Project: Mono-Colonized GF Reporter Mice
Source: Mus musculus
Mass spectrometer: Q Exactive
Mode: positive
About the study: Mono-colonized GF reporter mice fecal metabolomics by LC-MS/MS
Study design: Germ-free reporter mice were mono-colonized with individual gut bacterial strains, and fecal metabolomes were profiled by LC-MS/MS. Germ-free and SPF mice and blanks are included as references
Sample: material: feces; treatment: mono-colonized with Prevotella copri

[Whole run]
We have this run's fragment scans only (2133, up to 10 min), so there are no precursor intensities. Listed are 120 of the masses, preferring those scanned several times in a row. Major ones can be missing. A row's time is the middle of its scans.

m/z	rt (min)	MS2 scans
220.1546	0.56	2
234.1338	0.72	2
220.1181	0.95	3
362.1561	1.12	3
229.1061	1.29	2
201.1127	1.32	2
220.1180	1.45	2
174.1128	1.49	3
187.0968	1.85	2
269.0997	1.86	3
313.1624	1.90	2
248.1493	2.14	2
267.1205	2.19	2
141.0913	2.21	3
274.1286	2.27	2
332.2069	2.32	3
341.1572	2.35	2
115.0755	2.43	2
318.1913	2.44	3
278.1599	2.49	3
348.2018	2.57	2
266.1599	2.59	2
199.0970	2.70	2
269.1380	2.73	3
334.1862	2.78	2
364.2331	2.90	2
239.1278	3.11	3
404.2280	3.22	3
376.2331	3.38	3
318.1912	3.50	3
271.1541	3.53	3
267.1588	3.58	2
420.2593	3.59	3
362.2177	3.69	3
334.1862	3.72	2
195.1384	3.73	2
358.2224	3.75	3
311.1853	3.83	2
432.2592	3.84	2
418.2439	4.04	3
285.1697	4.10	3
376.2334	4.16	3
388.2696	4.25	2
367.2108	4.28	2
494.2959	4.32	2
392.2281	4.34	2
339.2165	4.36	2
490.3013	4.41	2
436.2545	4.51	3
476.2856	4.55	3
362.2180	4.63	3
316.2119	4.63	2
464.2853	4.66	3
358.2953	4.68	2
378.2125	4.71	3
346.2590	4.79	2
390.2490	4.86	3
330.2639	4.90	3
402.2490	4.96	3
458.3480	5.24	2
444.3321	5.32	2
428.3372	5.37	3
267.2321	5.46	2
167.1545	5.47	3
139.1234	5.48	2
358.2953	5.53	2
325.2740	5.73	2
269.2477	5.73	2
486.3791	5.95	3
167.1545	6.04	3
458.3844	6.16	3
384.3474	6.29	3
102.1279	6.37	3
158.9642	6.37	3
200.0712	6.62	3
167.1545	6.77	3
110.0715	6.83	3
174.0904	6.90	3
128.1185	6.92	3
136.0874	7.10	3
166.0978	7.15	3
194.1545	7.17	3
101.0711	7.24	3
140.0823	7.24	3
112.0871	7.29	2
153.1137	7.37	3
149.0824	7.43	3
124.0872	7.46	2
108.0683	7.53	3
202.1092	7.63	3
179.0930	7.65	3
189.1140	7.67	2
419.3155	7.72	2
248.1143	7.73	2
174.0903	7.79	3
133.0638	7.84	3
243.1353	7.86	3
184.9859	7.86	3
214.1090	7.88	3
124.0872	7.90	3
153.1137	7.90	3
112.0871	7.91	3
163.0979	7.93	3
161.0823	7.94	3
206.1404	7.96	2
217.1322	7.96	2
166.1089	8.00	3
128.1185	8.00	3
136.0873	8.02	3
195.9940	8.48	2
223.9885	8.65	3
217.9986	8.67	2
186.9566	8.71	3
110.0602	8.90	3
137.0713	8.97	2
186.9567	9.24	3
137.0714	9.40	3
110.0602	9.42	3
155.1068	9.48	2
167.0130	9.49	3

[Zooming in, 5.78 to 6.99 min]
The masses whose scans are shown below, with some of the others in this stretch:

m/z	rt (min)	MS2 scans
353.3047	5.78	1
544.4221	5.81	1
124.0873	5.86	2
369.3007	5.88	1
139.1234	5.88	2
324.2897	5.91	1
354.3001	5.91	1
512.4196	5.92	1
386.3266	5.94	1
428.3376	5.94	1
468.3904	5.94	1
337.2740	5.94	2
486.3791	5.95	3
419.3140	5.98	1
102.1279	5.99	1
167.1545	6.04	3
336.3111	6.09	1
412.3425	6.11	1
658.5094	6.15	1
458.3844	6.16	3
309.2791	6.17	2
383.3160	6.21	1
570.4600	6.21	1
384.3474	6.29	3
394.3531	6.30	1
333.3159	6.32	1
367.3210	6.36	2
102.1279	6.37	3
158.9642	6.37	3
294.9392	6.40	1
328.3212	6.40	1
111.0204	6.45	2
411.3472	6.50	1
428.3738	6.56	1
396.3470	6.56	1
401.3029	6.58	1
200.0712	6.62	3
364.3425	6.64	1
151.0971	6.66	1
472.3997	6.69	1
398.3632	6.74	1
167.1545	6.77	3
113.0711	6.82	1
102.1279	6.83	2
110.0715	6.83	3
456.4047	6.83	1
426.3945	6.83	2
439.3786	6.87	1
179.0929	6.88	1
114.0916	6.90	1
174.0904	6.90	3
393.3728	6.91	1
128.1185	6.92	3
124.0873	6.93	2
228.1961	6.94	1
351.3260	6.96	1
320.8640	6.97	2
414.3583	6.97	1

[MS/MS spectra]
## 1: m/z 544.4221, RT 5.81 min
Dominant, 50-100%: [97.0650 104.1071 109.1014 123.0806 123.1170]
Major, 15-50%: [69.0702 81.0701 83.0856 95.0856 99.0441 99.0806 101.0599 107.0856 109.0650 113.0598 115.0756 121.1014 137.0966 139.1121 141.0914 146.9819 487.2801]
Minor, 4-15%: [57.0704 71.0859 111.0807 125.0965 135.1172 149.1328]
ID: Candidate ion formulas, none certain: C30H58NO7+ 0.75. Under C30H58NO7+: assigned ions: 149.1328 C11H17+, 141.0914 C8H13O2+, 139.1121 C9H15O+, 135.1172 C10H15+, 125.0965 C8H13O+, 123.1170 C9H15+, 115.0756 C6H11O2+, 113.0598 C6H9O2+, 111.0807 C7H11O+, 109.1014 C8H13+, 109.0650 C7H9O+, 107.0856 C8H11+, 104.1071 C5H14NO+, 101.0599 C5H9O2+, 99.0806 C6H11O+, 99.0441 C5H7O2+, 97.0650 C6H9O+, 95.0856 C7H11+, 83.0856 C6H11+, 81.0701 C6H9+, 71.0859 C5H11+, 69.0702 C5H9+, 57.0704 C4H9+.

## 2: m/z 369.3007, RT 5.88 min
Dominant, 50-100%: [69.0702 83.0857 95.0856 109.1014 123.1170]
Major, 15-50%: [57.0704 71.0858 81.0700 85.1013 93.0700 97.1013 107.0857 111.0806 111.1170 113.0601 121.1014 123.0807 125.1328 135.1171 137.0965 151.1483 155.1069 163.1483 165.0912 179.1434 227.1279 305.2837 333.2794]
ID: Level 3: related to FA 18:2, with +C4H8O2 (+88.0524 Da). 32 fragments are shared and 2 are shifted. Ion C22H41O4+, neutral C22H40O4. The scaffold is a hypothesis.
Peak assignments: 57.0704 C4H9+; 69.0702 C5H9+; 71.0858 C5H11+; 81.0700 C6H9+; 83.0857 C6H11+; 85.1013 C6H13+; 93.0700 C7H9+; 95.0856 C7H11+; 97.1013 C7H13+; 107.0857 C8H11+; 109.1014 C8H13+; 111.0806 C7H11O+; 111.1170 C8H15+; 123.1170 C9H15+; 125.1328 C9H17+; 135.1171 C10H15+; 151.1483 C11H19+; 155.1069 C9H15O2+; 163.1483 C12H19+; 179.1434 C12H19O+; 333.2794 C22H37O2+

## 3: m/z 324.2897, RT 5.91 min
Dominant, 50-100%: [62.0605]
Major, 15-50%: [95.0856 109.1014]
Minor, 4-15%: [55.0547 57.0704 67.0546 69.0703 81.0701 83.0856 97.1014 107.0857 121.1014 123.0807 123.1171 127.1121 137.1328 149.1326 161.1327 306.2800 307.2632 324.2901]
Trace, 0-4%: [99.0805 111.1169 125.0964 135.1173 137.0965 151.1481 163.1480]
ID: NAE 18:2, C20H37NO2, [M+H]+; N-acylethanolamine by its class-specific fragments. The chain is known only by its carbons and double bonds.
Peak assignments: 55.0547 C4H7+; 57.0704 C4H9+; 62.0605 C2H8NO+; 67.0546 C5H7+; 69.0703 C5H9+; 81.0701 C6H9+; 83.0856 C6H11+; 95.0856 C7H11+; 97.1014 C7H13+; 107.0857 C8H11+; 109.1014 C8H13+; 123.1171 C9H15+; 127.1121 C8H15O+; 137.1328 C10H17+; 149.1326 C11H17+; 161.1327 C12H17+; 306.2800 C20H36NO+; 307.2632 C20H35O2+; 324.2901 C20H38NO2+ (precursor)

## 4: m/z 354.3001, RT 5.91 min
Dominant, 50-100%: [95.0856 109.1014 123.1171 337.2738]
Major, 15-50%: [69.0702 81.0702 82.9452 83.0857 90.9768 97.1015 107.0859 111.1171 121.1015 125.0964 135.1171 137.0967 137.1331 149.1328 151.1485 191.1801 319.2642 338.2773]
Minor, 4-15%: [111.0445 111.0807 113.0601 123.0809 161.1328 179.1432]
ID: Ion formula C21H40NO3+; adduct and structure open. (p = 1.00).
Peak assignments: 69.0702 C5H9+; 81.0702 C6H9+; 83.0857 C6H11+; 95.0856 C7H11+; 97.1015 C7H13+; 107.0859 C8H11+; 109.1014 C8H13+; 111.0445 C6H7O2+; 111.0807 C7H11O+; 111.1171 C8H15+; 113.0601 C6H9O2+; 123.1171 C9H15+; 125.0964 C8H13O+; 135.1171 C10H15+; 137.1331 C10H17+; 149.1328 C11H17+; 151.1485 C11H19+; 161.1328 C12H17+; 179.1432 C12H19O+; 191.1801 C14H23+; 319.2642 C21H35O2+; 337.2738 C21H37O3+

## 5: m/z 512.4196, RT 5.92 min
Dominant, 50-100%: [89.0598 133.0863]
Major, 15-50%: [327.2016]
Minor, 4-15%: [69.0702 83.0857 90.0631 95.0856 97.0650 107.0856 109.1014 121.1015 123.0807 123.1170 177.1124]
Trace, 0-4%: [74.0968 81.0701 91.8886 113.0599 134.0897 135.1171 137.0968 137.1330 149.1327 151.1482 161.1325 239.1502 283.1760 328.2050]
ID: Likely formula C26H54O8 ([M+NH4]+, ion C26H58NO8+). (p = 0.91).
Peak assignments: 69.0702 C5H9+; 83.0857 C6H11+; 89.0598 C4H9O2+; 95.0856 C7H11+; 97.0650 C6H9O+; 107.0856 C8H11+; 109.1014 C8H13+; 123.1170 C9H15+; 133.0863 C6H13O3+; 177.1124 C8H17O4+; 327.2016 C14H31O8+

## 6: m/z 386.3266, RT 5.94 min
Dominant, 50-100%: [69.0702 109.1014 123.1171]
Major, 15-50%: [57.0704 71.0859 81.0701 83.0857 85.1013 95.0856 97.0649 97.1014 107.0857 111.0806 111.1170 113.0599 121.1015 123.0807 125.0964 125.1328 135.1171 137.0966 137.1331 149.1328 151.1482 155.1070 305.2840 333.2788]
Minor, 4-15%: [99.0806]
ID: Ion formula C22H44NO4+; adduct and structure open. (p = 1.00).
Peak assignments: 57.0704 C4H9+; 69.0702 C5H9+; 71.0859 C5H11+; 81.0701 C6H9+; 83.0857 C6H11+; 85.1013 C6H13+; 95.0856 C7H11+; 97.0649 C6H9O+; 97.1014 C7H13+; 99.0806 C6H11O+; 107.0857 C8H11+; 109.1014 C8H13+; 111.0806 C7H11O+; 111.1170 C8H15+; 113.0599 C6H9O2+; 123.1171 C9H15+; 125.0964 C8H13O+; 125.1328 C9H17+; 135.1171 C10H15+; 137.1331 C10H17+; 149.1328 C11H17+; 151.1482 C11H19+; 155.1070 C9H15O2+; 305.2840 C21H37O+; 333.2788 C22H37O2+

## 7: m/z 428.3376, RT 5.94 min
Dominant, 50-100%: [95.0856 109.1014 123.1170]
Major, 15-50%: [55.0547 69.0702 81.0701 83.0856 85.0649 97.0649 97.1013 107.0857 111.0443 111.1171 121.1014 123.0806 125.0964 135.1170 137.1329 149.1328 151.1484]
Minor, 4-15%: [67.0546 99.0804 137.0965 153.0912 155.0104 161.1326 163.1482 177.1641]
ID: Likely formula C24H42O5 ([M+NH4]+, ion C24H46NO5+). (p = 0.94).
Peak assignments: 55.0547 C4H7+; 67.0546 C5H7+; 69.0702 C5H9+; 81.0701 C6H9+; 83.0856 C6H11+; 85.0649 C5H9O+; 95.0856 C7H11+; 97.0649 C6H9O+; 97.1013 C7H13+; 99.0804 C6H11O+; 107.0857 C8H11+; 109.1014 C8H13+; 111.0443 C6H7O2+; 111.1171 C8H15+; 123.1170 C9H15+; 125.0964 C8H13O+; 135.1170 C10H15+; 137.1329 C10H17+; 149.1328 C11H17+; 151.1484 C11H19+; 153.0912 C9H13O2+; 161.1326 C12H17+; 163.1482 C12H19+; 177.1641 C13H21+

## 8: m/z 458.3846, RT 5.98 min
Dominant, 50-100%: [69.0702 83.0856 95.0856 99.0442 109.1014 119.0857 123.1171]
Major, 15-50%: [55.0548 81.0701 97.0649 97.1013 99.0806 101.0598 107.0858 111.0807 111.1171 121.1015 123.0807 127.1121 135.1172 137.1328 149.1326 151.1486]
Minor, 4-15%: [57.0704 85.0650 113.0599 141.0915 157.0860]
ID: Tentative composition C26H52NO5+. (p = 0.82).
Peak assignments: 55.0548 C4H7+; 57.0704 C4H9+; 69.0702 C5H9+; 81.0701 C6H9+; 83.0856 C6H11+; 85.0650 C5H9O+; 95.0856 C7H11+; 97.0649 C6H9O+; 97.1013 C7H13+; 99.0442 C5H7O2+; 99.0806 C6H11O+; 101.0598 C5H9O2+; 107.0858 C8H11+; 109.1014 C8H13+; 111.0807 C7H11O+; 111.1171 C8H15+; 113.0599 C6H9O2+; 119.0857 C9H11+; 123.1171 C9H15+; 127.1121 C8H15O+; 135.1172 C10H15+; 137.1328 C10H17+; 141.0915 C8H13O2+; 149.1326 C11H17+; 151.1486 C11H19+; 157.0860 C8H13O3+

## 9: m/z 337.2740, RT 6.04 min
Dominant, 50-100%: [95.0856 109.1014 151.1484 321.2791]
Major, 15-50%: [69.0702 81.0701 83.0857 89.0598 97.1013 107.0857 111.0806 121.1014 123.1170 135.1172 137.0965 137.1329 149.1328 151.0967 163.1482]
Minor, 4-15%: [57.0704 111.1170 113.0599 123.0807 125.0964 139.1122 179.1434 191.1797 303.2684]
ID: Ion formula C21H37O3+; adduct and structure open. (p = 1.00).
Peak assignments: 57.0704 C4H9+; 69.0702 C5H9+; 81.0701 C6H9+; 83.0857 C6H11+; 95.0856 C7H11+; 97.1013 C7H13+; 107.0857 C8H11+; 109.1014 C8H13+; 111.0806 C7H11O+; 111.1170 C8H15+; 113.0599 C6H9O2+; 123.1170 C9H15+; 125.0964 C8H13O+; 135.1172 C10H15+; 137.1329 C10H17+; 139.1122 C9H15O+; 149.1328 C11H17+; 151.1484 C11H19+; 163.1482 C12H19+; 179.1434 C12H19O+; 191.1797 C14H23+

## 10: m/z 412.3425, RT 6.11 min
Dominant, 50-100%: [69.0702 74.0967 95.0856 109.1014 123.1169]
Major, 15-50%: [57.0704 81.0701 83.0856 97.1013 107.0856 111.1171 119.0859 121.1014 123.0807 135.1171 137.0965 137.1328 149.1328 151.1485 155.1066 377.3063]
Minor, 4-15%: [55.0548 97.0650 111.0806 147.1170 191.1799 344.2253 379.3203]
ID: Ion formula C24H46NO4+; adduct and structure open. (p = 1.00).
Peak assignments: 55.0548 C4H7+; 57.0704 C4H9+; 69.0702 C5H9+; 81.0701 C6H9+; 83.0856 C6H11+; 95.0856 C7H11+; 97.0650 C6H9O+; 97.1013 C7H13+; 107.0856 C8H11+; 109.1014 C8H13+; 111.0806 C7H11O+; 111.1171 C8H15+; 119.0859 C9H11+; 123.1169 C9H15+; 135.1171 C10H15+; 137.1328 C10H17+; 147.1170 C11H15+; 149.1328 C11H17+; 151.1485 C11H19+; 155.1066 C9H15O2+; 191.1799 C14H23+; 377.3063 C24H41O3+

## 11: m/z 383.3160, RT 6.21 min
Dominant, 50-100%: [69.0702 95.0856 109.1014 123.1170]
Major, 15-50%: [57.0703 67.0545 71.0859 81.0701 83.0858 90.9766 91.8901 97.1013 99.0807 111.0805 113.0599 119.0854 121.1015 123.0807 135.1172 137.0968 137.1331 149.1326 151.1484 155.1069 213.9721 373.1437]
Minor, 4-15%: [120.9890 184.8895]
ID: Tentative composition C23H43O4+. (p = 0.81).
Peak assignments: 57.0703 C4H9+; 67.0545 C5H7+; 69.0702 C5H9+; 71.0859 C5H11+; 81.0701 C6H9+; 83.0858 C6H11+; 95.0856 C7H11+; 97.1013 C7H13+; 99.0807 C6H11O+; 109.1014 C8H13+; 111.0805 C7H11O+; 113.0599 C6H9O2+; 119.0854 C9H11+; 123.1170 C9H15+; 135.1172 C10H15+; 137.1331 C10H17+; 149.1326 C11H17+; 151.1484 C11H19+; 155.1069 C9H15O2+

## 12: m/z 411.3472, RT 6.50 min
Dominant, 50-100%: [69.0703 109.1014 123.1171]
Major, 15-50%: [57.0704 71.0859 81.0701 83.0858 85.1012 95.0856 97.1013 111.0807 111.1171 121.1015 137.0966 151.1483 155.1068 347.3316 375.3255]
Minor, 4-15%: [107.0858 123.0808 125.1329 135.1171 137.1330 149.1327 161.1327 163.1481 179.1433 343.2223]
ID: Likely formula C25H46O4 ([M+H]+, ion C25H47O4+). (p = 0.77).
Peak assignments: 57.0704 C4H9+; 69.0703 C5H9+; 71.0859 C5H11+; 81.0701 C6H9+; 83.0858 C6H11+; 85.1012 C6H13+; 95.0856 C7H11+; 97.1013 C7H13+; 107.0858 C8H11+; 109.1014 C8H13+; 111.0807 C7H11O+; 111.1171 C8H15+; 123.1171 C9H15+; 125.1329 C9H17+; 135.1171 C10H15+; 137.1330 C10H17+; 149.1327 C11H17+; 151.1483 C11H19+; 155.1068 C9H15O2+; 161.1327 C12H17+; 163.1481 C12H19+; 179.1433 C12H19O+; 347.3316 C24H43O+; 375.3255 C25H43O2+

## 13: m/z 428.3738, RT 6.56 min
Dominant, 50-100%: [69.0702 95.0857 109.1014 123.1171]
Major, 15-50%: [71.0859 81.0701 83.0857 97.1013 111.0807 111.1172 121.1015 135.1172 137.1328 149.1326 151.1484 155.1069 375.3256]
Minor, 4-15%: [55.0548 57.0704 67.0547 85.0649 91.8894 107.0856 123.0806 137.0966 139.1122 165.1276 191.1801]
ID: Comes out with scan 12, and together they fit one molecule, C25H46O4, as [M+H]+ there and [M+NH4]+ here. So this ion is probably C25H50NO4+.
Peak assignments: 55.0548 C4H7+; 57.0704 C4H9+; 67.0547 C5H7+; 69.0702 C5H9+; 71.0859 C5H11+; 81.0701 C6H9+; 83.0857 C6H11+; 85.0649 C5H9O+; 95.0857 C7H11+; 97.1013 C7H13+; 107.0856 C8H11+; 109.1014 C8H13+; 111.0807 C7H11O+; 111.1172 C8H15+; 123.1171 C9H15+; 135.1172 C10H15+; 137.1328 C10H17+; 139.1122 C9H15O+; 149.1326 C11H17+; 151.1484 C11H19+; 155.1069 C9H15O2+; 165.1276 C11H17O+; 191.1801 C14H23+; 375.3256 C25H43O2+

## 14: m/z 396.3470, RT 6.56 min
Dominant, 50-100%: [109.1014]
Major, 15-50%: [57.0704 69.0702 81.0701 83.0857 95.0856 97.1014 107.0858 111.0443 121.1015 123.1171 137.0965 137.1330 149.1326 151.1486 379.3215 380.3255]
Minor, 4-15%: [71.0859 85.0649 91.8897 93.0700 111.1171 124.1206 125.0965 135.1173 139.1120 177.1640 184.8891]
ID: Ion formula C24H46NO3+; adduct and structure open. (p = 1.00).
Peak assignments: 57.0704 C4H9+; 69.0702 C5H9+; 71.0859 C5H11+; 81.0701 C6H9+; 83.0857 C6H11+; 85.0649 C5H9O+; 93.0700 C7H9+; 95.0856 C7H11+; 97.1014 C7H13+; 107.0858 C8H11+; 109.1014 C8H13+; 111.0443 C6H7O2+; 111.1171 C8H15+; 123.1171 C9H15+; 125.0965 C8H13O+; 135.1173 C10H15+; 137.1330 C10H17+; 139.1120 C9H15O+; 149.1326 C11H17+; 151.1486 C11H19+; 177.1640 C13H21+; 379.3215 C24H43O3+

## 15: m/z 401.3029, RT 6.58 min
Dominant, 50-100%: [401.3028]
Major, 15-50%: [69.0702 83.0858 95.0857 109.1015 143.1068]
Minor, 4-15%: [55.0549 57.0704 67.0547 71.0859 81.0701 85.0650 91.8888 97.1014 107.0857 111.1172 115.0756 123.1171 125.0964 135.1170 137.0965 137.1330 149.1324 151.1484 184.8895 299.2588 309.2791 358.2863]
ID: Likely formula C24H42O3 ([M+Na]+, ion C24H42NaO3+). This ion alone may not settle the call. (p = 0.90).
Peak assignments: 55.0549 C4H7+; 57.0704 C4H9+; 67.0547 C5H7+; 69.0702 C5H9+; 71.0859 C5H11+; 81.0701 C6H9+; 83.0858 C6H11+; 85.0650 C5H9O+; 95.0857 C7H11+; 97.1014 C7H13+; 107.0857 C8H11+; 109.1015 C8H13+; 111.1172 C8H15+; 115.0756 C6H11O2+; 123.1171 C9H15+; 125.0964 C8H13O+; 135.1170 C10H15+; 137.1330 C10H17+; 143.1068 C8H15O2+; 149.1324 C11H17+; 151.1484 C11H19+; 299.2588 C18H35O3+; 309.2791 C20H37O2+; 401.3028 C24H42NaO3+ (precursor)

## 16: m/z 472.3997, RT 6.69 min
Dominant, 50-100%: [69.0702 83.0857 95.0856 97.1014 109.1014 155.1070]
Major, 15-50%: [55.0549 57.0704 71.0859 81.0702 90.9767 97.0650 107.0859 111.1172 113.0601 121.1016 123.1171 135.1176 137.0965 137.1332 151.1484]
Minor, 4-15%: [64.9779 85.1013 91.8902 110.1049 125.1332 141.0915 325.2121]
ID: Candidate ion formulas, none certain: C27H54NO5+ 0.89. Under C27H54NO5+: assigned product ions: 155.1070 C9H15O2+, 151.1484 C11H19+, 141.0915 C8H13O2+, 137.1332 C10H17+, 135.1176 C10H15+, 125.1332 C9H17+, 123.1171 C9H15+, 113.0601 C6H9O2+, 111.1172 C8H15+, 109.1014 C8H13+, 107.0859 C8H11+, 97.1014 C7H13+, 97.0650 C6H9O+, 95.0856 C7H11+, 85.1013 C6H13+, 83.0857 C6H11+, 81.0702 C6H9+, 71.0859 C5H11+, 69.0702 C5H9+, 57.0704 C4H9+, 55.0549 C4H7+.

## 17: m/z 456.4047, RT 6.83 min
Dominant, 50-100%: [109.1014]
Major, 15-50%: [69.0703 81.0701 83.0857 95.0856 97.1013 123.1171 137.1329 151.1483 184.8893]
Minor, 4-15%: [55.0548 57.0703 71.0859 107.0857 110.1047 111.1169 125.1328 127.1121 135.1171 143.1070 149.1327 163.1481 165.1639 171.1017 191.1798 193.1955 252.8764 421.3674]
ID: Likely formula C27H50O4 ([M+NH4]+, ion C27H54NO4+). (p = 0.97).
Peak assignments: 55.0548 C4H7+; 57.0703 C4H9+; 69.0703 C5H9+; 71.0859 C5H11+; 81.0701 C6H9+; 83.0857 C6H11+; 95.0856 C7H11+; 97.1013 C7H13+; 107.0857 C8H11+; 109.1014 C8H13+; 111.1169 C8H15+; 123.1171 C9H15+; 125.1328 C9H17+; 127.1121 C8H15O+; 135.1171 C10H15+; 137.1329 C10H17+; 143.1070 C8H15O2+; 149.1327 C11H17+; 151.1483 C11H19+; 163.1481 C12H19+; 165.1639 C12H21+; 171.1017 C9H15O3+; 191.1798 C14H23+; 193.1955 C14H25+; 421.3674 C27H49O3+

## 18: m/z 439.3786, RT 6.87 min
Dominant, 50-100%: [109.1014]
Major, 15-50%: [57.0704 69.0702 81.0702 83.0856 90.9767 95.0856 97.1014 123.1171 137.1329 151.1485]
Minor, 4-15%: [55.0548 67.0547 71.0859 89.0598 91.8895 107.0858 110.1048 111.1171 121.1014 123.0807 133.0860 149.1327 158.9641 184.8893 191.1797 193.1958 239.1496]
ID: Comes out with scan 17, and the two masses fit one molecule, C27H50O4, as [M+NH4]+ there and [M+H]+ here. So this ion is probably C27H51O4+.
Peak assignments: 55.0548 C4H7+; 57.0704 C4H9+; 67.0547 C5H7+; 69.0702 C5H9+; 71.0859 C5H11+; 81.0702 C6H9+; 83.0856 C6H11+; 95.0856 C7H11+; 97.1014 C7H13+; 107.0858 C8H11+; 109.1014 C8H13+; 111.1171 C8H15+; 123.1171 C9H15+; 137.1329 C10H17+; 149.1327 C11H17+; 151.1485 C11H19+; 191.1797 C14H23+; 193.1958 C14H25+

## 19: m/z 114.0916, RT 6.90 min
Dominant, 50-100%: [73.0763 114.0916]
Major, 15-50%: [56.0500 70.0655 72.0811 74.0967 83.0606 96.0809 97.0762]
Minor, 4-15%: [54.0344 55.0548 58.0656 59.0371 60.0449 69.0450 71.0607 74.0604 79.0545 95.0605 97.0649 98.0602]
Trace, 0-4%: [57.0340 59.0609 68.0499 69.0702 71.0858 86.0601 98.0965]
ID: Likely formula C6H11NO ([M+H]+, ion C6H12NO+). (p = 0.77).
Peak assignments: 54.0344 C3H4N+; 55.0548 C4H7+; 56.0500 C3H6N+; 57.0340 C3H5O+; 58.0656 C3H8N+; 60.0449 C2H6NO+; 69.0702 C5H9+; 70.0655 C4H8N+; 72.0811 C4H10N+; 74.0604 C3H8NO+; 79.0545 C6H7+; 96.0809 C6H10N+; 97.0649 C6H9O+; 98.0602 C5H8NO+; 114.0916 C6H12NO+ (precursor)

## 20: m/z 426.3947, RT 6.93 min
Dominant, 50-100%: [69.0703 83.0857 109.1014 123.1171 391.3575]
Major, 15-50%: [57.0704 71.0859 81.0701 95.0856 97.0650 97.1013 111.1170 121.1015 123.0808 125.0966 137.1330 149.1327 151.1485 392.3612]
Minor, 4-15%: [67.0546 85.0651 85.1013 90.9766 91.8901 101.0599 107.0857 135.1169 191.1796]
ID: Likely formula C26H48O3 ([M+NH4]+, ion C26H52NO3+). (p = 0.94).
Peak assignments: 57.0704 C4H9+; 67.0546 C5H7+; 69.0703 C5H9+; 71.0859 C5H11+; 81.0701 C6H9+; 83.0857 C6H11+; 85.0651 C5H9O+; 85.1013 C6H13+; 95.0856 C7H11+; 97.0650 C6H9O+; 97.1013 C7H13+; 101.0599 C5H9O2+; 107.0857 C8H11+; 109.1014 C8H13+; 111.1170 C8H15+; 123.1171 C9H15+; 125.0966 C8H13O+; 135.1169 C10H15+; 137.1330 C10H17+; 149.1327 C11H17+; 151.1485 C11H19+; 191.1796 C14H23+; 391.3575 C26H47O2+

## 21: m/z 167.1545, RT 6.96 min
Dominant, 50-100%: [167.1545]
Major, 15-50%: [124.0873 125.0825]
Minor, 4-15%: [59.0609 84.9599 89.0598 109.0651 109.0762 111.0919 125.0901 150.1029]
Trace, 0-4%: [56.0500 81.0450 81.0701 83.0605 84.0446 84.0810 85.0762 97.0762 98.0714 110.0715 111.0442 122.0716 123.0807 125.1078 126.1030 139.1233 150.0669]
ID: Tentative composition C10H19N2+. This spectrum alone may not be enough to confirm it.

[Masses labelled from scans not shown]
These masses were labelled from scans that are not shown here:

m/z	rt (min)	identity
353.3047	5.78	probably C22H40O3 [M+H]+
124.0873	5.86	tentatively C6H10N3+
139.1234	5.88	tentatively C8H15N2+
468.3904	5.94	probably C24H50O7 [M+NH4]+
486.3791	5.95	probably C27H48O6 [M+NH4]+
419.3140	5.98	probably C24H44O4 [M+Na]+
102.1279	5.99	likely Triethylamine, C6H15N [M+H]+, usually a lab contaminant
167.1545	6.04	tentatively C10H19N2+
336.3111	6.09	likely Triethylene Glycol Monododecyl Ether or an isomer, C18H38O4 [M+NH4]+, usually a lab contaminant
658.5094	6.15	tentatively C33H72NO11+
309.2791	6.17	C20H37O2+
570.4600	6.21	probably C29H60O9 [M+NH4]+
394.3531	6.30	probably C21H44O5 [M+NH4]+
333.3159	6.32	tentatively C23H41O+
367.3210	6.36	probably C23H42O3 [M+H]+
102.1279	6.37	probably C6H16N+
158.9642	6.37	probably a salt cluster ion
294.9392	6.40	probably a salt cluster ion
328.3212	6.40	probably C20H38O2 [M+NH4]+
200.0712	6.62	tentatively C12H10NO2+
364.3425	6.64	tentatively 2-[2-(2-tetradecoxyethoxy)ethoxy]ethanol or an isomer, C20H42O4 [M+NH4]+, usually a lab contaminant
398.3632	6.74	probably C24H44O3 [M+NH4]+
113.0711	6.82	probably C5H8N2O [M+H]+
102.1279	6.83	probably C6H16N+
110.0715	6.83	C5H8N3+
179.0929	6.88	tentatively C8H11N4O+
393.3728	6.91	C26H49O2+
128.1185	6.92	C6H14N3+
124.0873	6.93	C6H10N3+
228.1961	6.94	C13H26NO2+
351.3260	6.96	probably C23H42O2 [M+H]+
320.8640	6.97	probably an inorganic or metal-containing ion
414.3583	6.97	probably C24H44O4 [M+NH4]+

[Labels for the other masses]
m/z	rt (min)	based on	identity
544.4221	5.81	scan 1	not assigned
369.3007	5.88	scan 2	C22H41O4+
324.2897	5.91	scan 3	NAE 18:2, C20H37NO2 [M+H]+
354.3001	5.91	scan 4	C21H40NO3+
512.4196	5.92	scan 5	probably C26H54O8 [M+NH4]+
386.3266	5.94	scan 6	C22H44NO4+
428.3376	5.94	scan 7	probably C24H42O5 [M+NH4]+
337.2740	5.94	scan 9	C21H37O3+
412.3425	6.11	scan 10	C24H46NO4+
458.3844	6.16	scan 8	tentatively C26H52NO5+
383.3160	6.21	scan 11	tentatively C23H43O4+
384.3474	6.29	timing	probably [M+NH4]+ of the molecule that gives 367.3210 (C23H42O3)
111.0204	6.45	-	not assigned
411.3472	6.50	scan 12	probably C25H46O4 [M+H]+
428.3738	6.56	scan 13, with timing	probably [M+NH4]+ of the molecule that gives 411.3472 (C25H46O4)
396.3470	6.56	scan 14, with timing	probably [M+NH4]+ of the molecule that gives 401.3029 (C24H42O3)
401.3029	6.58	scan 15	probably C24H42O3 [M+Na]+
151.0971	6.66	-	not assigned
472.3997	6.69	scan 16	not assigned
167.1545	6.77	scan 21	tentatively C10H19N2+
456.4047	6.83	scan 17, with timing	probably [M+NH4]+ of the molecule that gives 439.3786 (C27H50O4)
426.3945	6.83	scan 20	probably C26H48O3 [M+NH4]+
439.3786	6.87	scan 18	probably C27H50O4 [M+H]+
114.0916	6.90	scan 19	probably C6H11NO [M+H]+
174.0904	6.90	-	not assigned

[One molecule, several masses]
- At 6.36 min, 2 masses probably come from one molecule, C23H42O3: 367.3210 [M+H]+ and 384.3474 [M+NH4]+.
- At 6.50 min, 2 masses probably come from one molecule, C25H46O4: 411.3472 [M+H]+ and 428.3738 [M+NH4]+.
- At 6.58 min, 2 masses probably come from one molecule, C24H42O3: 401.3029 [M+Na]+ and 396.3470 [M+NH4]+.
- At 6.87 min, 2 masses probably come from one molecule, C27H50O4: 439.3786 [M+H]+ and 456.4047 [M+NH4]+.